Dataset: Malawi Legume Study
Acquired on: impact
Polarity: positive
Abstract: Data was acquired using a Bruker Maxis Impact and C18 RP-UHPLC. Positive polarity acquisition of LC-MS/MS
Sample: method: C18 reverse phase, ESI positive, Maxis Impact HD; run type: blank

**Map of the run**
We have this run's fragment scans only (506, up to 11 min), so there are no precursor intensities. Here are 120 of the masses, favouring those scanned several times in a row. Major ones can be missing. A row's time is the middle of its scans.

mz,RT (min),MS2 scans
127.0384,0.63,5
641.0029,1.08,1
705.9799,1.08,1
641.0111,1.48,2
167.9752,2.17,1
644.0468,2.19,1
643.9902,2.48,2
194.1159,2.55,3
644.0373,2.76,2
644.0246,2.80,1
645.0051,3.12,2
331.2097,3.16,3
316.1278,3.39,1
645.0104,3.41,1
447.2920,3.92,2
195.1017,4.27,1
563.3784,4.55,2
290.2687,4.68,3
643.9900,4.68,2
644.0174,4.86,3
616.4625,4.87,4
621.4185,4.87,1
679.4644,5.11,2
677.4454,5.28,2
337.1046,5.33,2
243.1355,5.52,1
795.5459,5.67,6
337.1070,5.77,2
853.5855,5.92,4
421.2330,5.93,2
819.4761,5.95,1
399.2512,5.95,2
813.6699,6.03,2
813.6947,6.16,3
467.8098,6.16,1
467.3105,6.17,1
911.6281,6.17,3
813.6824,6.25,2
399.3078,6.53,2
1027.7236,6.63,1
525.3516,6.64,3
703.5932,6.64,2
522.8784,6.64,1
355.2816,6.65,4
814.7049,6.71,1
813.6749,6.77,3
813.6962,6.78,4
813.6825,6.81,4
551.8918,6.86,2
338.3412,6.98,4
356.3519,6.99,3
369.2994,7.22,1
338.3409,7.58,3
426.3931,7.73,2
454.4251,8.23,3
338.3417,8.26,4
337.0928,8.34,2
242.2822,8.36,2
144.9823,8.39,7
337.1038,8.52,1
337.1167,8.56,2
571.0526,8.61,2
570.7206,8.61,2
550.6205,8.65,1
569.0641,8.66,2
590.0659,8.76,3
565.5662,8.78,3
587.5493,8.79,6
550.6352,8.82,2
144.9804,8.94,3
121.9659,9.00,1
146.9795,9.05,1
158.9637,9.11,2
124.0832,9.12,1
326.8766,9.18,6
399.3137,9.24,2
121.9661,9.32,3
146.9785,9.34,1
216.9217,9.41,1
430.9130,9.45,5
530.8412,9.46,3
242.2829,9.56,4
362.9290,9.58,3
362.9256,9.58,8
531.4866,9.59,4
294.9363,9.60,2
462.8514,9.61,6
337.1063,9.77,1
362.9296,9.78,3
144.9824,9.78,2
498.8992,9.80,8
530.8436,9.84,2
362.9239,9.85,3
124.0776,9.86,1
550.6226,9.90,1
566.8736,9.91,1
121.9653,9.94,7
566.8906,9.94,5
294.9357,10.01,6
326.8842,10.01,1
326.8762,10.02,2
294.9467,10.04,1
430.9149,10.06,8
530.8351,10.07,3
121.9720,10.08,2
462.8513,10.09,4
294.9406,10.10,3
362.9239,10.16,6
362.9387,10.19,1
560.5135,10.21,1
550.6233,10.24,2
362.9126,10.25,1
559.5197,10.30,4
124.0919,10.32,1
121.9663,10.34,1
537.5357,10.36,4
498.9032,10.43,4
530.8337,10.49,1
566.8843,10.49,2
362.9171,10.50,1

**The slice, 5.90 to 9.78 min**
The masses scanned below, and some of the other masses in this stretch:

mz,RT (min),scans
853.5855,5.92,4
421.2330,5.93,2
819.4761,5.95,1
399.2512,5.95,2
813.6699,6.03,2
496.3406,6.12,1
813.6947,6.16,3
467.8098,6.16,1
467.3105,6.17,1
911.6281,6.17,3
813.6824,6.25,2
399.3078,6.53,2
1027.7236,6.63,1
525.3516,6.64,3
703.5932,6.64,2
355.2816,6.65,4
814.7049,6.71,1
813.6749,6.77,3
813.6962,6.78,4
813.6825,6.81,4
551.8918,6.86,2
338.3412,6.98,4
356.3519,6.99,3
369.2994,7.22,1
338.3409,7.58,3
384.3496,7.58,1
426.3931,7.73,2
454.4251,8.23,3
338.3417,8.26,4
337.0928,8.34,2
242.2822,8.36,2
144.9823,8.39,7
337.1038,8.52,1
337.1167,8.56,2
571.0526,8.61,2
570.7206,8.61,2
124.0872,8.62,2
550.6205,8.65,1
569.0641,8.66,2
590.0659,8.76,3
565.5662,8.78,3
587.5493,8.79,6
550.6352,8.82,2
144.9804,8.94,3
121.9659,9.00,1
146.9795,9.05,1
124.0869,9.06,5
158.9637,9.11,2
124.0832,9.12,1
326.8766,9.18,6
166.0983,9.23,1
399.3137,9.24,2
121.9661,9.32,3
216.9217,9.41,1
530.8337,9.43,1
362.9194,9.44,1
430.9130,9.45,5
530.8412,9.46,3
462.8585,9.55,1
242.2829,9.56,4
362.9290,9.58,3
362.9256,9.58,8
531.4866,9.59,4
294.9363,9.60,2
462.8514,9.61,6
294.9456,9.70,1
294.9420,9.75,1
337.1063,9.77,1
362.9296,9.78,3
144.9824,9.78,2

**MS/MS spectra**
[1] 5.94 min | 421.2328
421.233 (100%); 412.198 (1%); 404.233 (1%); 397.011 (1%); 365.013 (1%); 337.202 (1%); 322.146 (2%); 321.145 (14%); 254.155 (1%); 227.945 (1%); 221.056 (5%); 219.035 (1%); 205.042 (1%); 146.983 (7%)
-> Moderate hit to Tri(butoxyethyl)phosphate, C(C)CCOCCOP(=O)(OCCOCCCC)OCCOCCCC; C18H39O7P as [M+Na]+. The formula is firmer than the structure.
Peak formulas, by exact mass:
m/z 421.233 C18H39NaO7P+ (precursor)
m/z 321.145 C12H27NaO6P+
m/z 146.983 C2H5NaO4P+

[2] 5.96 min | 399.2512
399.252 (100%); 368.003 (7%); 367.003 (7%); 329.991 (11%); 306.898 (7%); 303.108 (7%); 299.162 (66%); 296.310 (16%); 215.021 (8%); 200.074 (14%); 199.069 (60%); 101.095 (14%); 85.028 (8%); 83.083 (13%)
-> Elutes with scan 1, and the two masses fit one molecule, C18H39O7P, as [M+Na]+ there and [M+H]+ here. [M+H]+ of C18H39O7P; probably Tri(butoxyethyl)phosphate, CCCCOCCOP(=O)(OCCOCCCC)OCCOCCCC or a near isomer.

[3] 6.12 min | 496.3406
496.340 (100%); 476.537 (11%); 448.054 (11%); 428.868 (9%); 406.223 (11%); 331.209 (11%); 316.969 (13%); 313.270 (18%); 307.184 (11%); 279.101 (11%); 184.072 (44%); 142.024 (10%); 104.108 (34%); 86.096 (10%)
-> Fragments are those of a lysophosphatidylcholine. Mass fits LPC 16:0, C24H50NO7P, as [M+H]+.
Peak formulas, by exact mass:
m/z 496.340 C24H51NO7P+ (precursor)
m/z 184.072 C5H15NO4P+
m/z 104.108 C5H14NO+
m/z 86.096 C5H12N+

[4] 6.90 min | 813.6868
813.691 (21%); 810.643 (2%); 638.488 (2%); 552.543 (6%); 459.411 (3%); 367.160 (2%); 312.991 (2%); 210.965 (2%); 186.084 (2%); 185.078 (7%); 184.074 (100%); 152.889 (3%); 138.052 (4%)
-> Level 3: SM 42:2;O2 | C47H93N2O6P | [M+H]+.
Peak formulas, by exact mass:
m/z 813.691 C47H94N2O6P+ (precursor)
m/z 184.074 C5H15NO4P+

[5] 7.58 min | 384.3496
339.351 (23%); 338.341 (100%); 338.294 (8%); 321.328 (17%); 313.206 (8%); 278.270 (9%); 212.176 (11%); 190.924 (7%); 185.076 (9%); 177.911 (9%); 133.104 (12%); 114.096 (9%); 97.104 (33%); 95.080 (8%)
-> Ion formula C23H46NO3+; adduct and structure open. (p = 0.94).
Peak formulas, by exact mass:
m/z 338.341 C22H44NO+

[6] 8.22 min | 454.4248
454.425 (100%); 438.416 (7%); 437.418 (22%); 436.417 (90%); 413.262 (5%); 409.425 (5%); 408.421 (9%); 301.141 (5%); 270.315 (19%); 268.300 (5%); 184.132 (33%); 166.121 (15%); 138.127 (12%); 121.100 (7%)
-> [M+H]+ of C28H55NO3; a weak lead is 10-(octadecylamino)-10-oxodecanoic acid, CCCCCCCCCCCCCCCCCCNC(=O)CCCCCCCCC(=O)O or something close to it. (p = 0.64).
Peak formulas, by exact mass:
m/z 454.425 C28H56NO3+ (precursor)
m/z 436.417 C28H54NO2+
m/z 408.421 C27H54NO+
m/z 270.315 C18H40N+
m/z 268.300 C18H38N+
m/z 184.132 C10H18NO2+
m/z 138.127 C9H16N+
m/z 121.100 C9H13+

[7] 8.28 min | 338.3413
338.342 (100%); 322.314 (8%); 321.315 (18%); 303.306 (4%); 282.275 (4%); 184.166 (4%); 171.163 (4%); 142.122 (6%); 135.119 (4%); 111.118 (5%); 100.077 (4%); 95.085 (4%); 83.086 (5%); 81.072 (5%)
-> Probably FA 22:1 amide, C22H43NO, as [M+H]+.

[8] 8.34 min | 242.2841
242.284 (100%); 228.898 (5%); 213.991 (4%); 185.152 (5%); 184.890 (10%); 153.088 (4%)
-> Ion formula C16H36N+; adduct and structure open.

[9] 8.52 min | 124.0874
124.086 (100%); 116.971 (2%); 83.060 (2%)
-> Best ion formula, uncertain: C6H10N3+. (p = 0.56).
Peak formulas, by exact mass:
m/z 124.086 C6H10N3+ (precursor)
m/z 83.060 C4H7N2+

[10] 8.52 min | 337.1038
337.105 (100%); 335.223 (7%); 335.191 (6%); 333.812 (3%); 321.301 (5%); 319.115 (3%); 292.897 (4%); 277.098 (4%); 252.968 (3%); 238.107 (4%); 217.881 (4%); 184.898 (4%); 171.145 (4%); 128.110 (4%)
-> Best ion formula, uncertain: C18H18NaO5+. A better scan would help confirm this.

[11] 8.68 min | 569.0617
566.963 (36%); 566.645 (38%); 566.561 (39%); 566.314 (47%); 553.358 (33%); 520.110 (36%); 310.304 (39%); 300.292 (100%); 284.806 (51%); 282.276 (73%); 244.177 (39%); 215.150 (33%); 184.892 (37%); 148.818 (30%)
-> Unassigned.

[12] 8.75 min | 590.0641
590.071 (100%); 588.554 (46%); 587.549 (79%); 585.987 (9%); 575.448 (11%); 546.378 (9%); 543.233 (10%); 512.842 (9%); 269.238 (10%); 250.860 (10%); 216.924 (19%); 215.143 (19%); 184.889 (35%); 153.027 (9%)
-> Likely inorganic or metal-containing ion. A better scan would help confirm this. (p = 0.78)

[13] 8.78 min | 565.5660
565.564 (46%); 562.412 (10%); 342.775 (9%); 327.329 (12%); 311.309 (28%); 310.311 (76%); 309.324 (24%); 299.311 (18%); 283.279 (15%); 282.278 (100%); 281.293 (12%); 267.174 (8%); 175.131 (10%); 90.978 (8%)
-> Best ion formula, uncertain: C36H73N2O2+. (p = 0.59).
Peak formulas, by exact mass:
m/z 565.564 C36H73N2O2+ (precursor)
m/z 310.311 C20H40NO+
m/z 309.324 C20H41N2+
m/z 282.278 C18H36NO+
Candidates for C36H72N2O2 [M+H]+, with the chance of each:
0.32 N-[2-(hexadecanoylamino)ethyl]octadecanamide, CCCCCCCCCCCCCCCCCC(=O)NCCNC(=O)CCCCCCCCCCCCCCC
0.03 N-[4-(hexadecanoylamino)butyl]hexadecanamide, CCCCCCCCCCCCCCCC(=O)NCCCCNC(=O)CCCCCCCCCCCCCCC
0.65 not listed

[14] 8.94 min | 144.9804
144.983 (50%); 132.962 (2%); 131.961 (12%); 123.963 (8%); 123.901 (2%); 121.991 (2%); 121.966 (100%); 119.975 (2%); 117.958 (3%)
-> Likely inorganic or metal-containing ion. (p = 0.80)

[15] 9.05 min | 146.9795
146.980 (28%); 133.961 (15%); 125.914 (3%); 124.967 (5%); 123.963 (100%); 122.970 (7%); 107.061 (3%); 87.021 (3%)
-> Likely inorganic or metal-containing ion. (p = 0.80)

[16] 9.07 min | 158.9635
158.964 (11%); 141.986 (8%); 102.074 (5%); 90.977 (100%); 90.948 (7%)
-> Likely salt cluster ion. (p = 0.80)

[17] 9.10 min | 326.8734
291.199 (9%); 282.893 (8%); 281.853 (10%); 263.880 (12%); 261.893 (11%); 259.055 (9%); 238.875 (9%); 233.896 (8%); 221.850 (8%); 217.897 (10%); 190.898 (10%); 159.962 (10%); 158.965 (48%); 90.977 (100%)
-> Likely inorganic or metal-containing ion. A better scan would help confirm this. (p = 0.71)

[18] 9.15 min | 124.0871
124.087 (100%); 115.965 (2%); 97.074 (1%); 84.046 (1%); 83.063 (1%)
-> Best ion formula, uncertain: C6H10N3+.

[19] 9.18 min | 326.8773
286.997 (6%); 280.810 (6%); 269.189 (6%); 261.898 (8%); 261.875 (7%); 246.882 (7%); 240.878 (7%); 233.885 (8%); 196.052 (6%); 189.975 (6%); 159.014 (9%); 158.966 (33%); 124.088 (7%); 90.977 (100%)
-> Probably not a sample metabolite as such: salt cluster ion, C2H6O6Cl2Na4K+. A better scan would help confirm this. (p = 0.92)

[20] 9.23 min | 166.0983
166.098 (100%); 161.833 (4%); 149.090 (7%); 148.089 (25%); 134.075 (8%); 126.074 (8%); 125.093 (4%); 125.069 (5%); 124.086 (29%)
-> Best ion formula, uncertain: C8H12N3O+. A better scan would help confirm this.

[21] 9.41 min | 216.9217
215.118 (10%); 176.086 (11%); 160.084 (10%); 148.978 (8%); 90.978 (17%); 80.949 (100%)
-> Probably not a sample metabolite as such: salt cluster ion, C2O2ClF3Na3+. A better scan would help confirm this. (p = 0.95)

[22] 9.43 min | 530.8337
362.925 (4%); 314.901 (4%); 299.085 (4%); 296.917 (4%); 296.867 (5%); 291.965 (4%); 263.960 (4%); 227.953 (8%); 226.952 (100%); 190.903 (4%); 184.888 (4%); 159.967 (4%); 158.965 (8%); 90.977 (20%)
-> Likely inorganic or metal-containing ion. (p = 0.80)

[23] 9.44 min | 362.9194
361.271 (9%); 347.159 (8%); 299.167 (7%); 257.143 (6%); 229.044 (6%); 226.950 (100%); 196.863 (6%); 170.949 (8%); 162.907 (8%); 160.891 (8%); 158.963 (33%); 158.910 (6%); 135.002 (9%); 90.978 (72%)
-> Likely inorganic or metal-containing ion. (p = 0.80)

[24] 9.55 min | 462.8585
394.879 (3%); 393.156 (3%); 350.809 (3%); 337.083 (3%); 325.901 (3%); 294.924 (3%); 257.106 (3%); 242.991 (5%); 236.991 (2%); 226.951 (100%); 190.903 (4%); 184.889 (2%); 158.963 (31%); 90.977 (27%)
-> Likely inorganic or metal-containing ion. A better scan would help confirm this. (p = 0.52)

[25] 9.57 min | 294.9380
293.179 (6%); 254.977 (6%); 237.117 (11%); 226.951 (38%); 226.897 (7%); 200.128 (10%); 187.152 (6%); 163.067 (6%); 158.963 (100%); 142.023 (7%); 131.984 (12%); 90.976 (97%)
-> Likely salt cluster ion. (p = 0.80)

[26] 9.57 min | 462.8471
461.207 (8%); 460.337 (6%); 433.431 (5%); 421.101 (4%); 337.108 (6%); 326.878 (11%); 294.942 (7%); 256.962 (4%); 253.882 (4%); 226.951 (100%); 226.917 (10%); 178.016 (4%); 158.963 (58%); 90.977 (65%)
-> Likely inorganic or metal-containing ion. A better scan would help confirm this. (p = 0.70)

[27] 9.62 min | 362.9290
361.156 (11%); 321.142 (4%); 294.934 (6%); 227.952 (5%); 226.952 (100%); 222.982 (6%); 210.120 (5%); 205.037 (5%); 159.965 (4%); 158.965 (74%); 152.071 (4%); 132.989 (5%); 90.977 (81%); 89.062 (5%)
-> Likely salt cluster ion. (p = 0.97)

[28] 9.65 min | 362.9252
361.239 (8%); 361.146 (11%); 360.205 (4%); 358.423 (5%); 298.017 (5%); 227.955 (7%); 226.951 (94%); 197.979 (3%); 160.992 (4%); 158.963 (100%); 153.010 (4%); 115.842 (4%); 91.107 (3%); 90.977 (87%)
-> Likely salt cluster ion. (p = 0.80)

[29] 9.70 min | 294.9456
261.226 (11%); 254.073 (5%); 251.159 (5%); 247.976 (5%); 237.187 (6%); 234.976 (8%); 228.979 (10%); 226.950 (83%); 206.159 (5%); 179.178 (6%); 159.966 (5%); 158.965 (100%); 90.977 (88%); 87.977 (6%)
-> Likely inorganic or metal-containing ion. (p = 0.80)

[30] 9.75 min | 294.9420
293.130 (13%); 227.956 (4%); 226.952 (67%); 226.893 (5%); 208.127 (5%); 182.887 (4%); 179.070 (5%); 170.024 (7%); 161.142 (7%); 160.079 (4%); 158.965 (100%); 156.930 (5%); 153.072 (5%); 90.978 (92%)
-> Likely salt cluster ion. (p = 0.80)

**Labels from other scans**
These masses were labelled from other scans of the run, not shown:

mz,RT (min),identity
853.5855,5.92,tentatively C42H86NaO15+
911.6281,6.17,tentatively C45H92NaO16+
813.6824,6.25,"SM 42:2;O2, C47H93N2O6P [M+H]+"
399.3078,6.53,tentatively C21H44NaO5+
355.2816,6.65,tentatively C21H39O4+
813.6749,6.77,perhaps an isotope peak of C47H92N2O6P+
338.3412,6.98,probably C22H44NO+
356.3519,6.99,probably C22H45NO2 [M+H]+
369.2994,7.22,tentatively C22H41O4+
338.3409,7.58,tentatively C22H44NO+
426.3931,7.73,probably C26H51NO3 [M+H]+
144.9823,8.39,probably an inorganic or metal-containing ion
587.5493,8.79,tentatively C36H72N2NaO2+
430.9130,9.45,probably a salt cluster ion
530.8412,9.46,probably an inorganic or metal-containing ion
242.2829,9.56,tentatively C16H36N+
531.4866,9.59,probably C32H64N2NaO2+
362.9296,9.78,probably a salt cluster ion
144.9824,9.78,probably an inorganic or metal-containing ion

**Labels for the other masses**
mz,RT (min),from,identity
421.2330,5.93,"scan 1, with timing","probably [M+Na]+ of the molecule that gives 399.2512 (likely Tri(butoxyethyl)phosphate or an isomer), usually a lab contaminant"
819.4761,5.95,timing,"probably [2M+Na]+ of the molecule that gives 399.2512 (likely Tri(butoxyethyl)phosphate or an isomer), usually a lab contaminant"
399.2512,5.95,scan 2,"likely Tri(butoxyethyl)phosphate or an isomer, C18H39O7P [M+H]+, usually a lab contaminant"
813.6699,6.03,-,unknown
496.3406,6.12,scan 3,"LPC 16:0, C24H50NO7P [M+H]+"
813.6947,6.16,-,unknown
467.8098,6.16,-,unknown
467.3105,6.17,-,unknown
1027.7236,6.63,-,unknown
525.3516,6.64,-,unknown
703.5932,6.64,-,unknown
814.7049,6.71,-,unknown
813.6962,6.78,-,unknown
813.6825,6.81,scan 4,"SM 42:2;O2, C47H93N2O6P [M+H]+"
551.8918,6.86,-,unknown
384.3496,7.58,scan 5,C23H46NO3+
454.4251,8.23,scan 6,"tentatively 10-(octadecylamino)-10-oxodecanoic acid or an isomer, C28H55NO3 [M+H]+, usually a lab contaminant"
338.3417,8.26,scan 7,"likely FA 22:1 amide, C22H43NO [M+H]+, usually a lab contaminant"
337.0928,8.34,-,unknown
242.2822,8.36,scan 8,probably C16H36N+
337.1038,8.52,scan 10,tentatively C18H18NaO5+
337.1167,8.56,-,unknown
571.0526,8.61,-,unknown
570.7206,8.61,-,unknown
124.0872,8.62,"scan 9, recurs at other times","tentatively C6H10N3+ (perhaps background, or a peak's tail)"
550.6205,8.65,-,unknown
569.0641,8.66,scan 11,unknown
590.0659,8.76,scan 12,probably an inorganic or metal-containing ion
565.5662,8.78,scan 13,tentatively C36H73N2O2+
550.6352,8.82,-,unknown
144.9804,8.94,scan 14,probably an inorganic or metal-containing ion
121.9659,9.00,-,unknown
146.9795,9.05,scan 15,probably an inorganic or metal-containing ion
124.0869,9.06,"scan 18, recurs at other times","tentatively C6H10N3+ (perhaps background, or a peak's tail)"
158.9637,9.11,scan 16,probably a salt cluster ion
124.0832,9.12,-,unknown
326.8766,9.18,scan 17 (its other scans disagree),probably an inorganic or metal-containing ion
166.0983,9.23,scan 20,tentatively C8H12N3O+
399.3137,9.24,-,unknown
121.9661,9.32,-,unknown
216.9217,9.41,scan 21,probably a salt cluster ion
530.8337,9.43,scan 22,probably an inorganic or metal-containing ion
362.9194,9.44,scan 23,probably an inorganic or metal-containing ion
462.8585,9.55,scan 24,probably an inorganic or metal-containing ion
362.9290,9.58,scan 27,probably a salt cluster ion
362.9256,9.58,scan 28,probably a salt cluster ion
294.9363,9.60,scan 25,probably a salt cluster ion
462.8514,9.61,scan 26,probably an inorganic or metal-containing ion
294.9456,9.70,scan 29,probably an inorganic or metal-containing ion
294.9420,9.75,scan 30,probably a salt cluster ion
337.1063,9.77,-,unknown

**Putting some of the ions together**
- At 5.95 min, 3 masses probably come from one molecule, likely Tri(butoxyethyl)phosphate or an isomer (C18H39O7P), usually a lab contaminant: 399.2512 [M+H]+, 421.2330 [M+Na]+ and 819.4761 [2M+Na]+.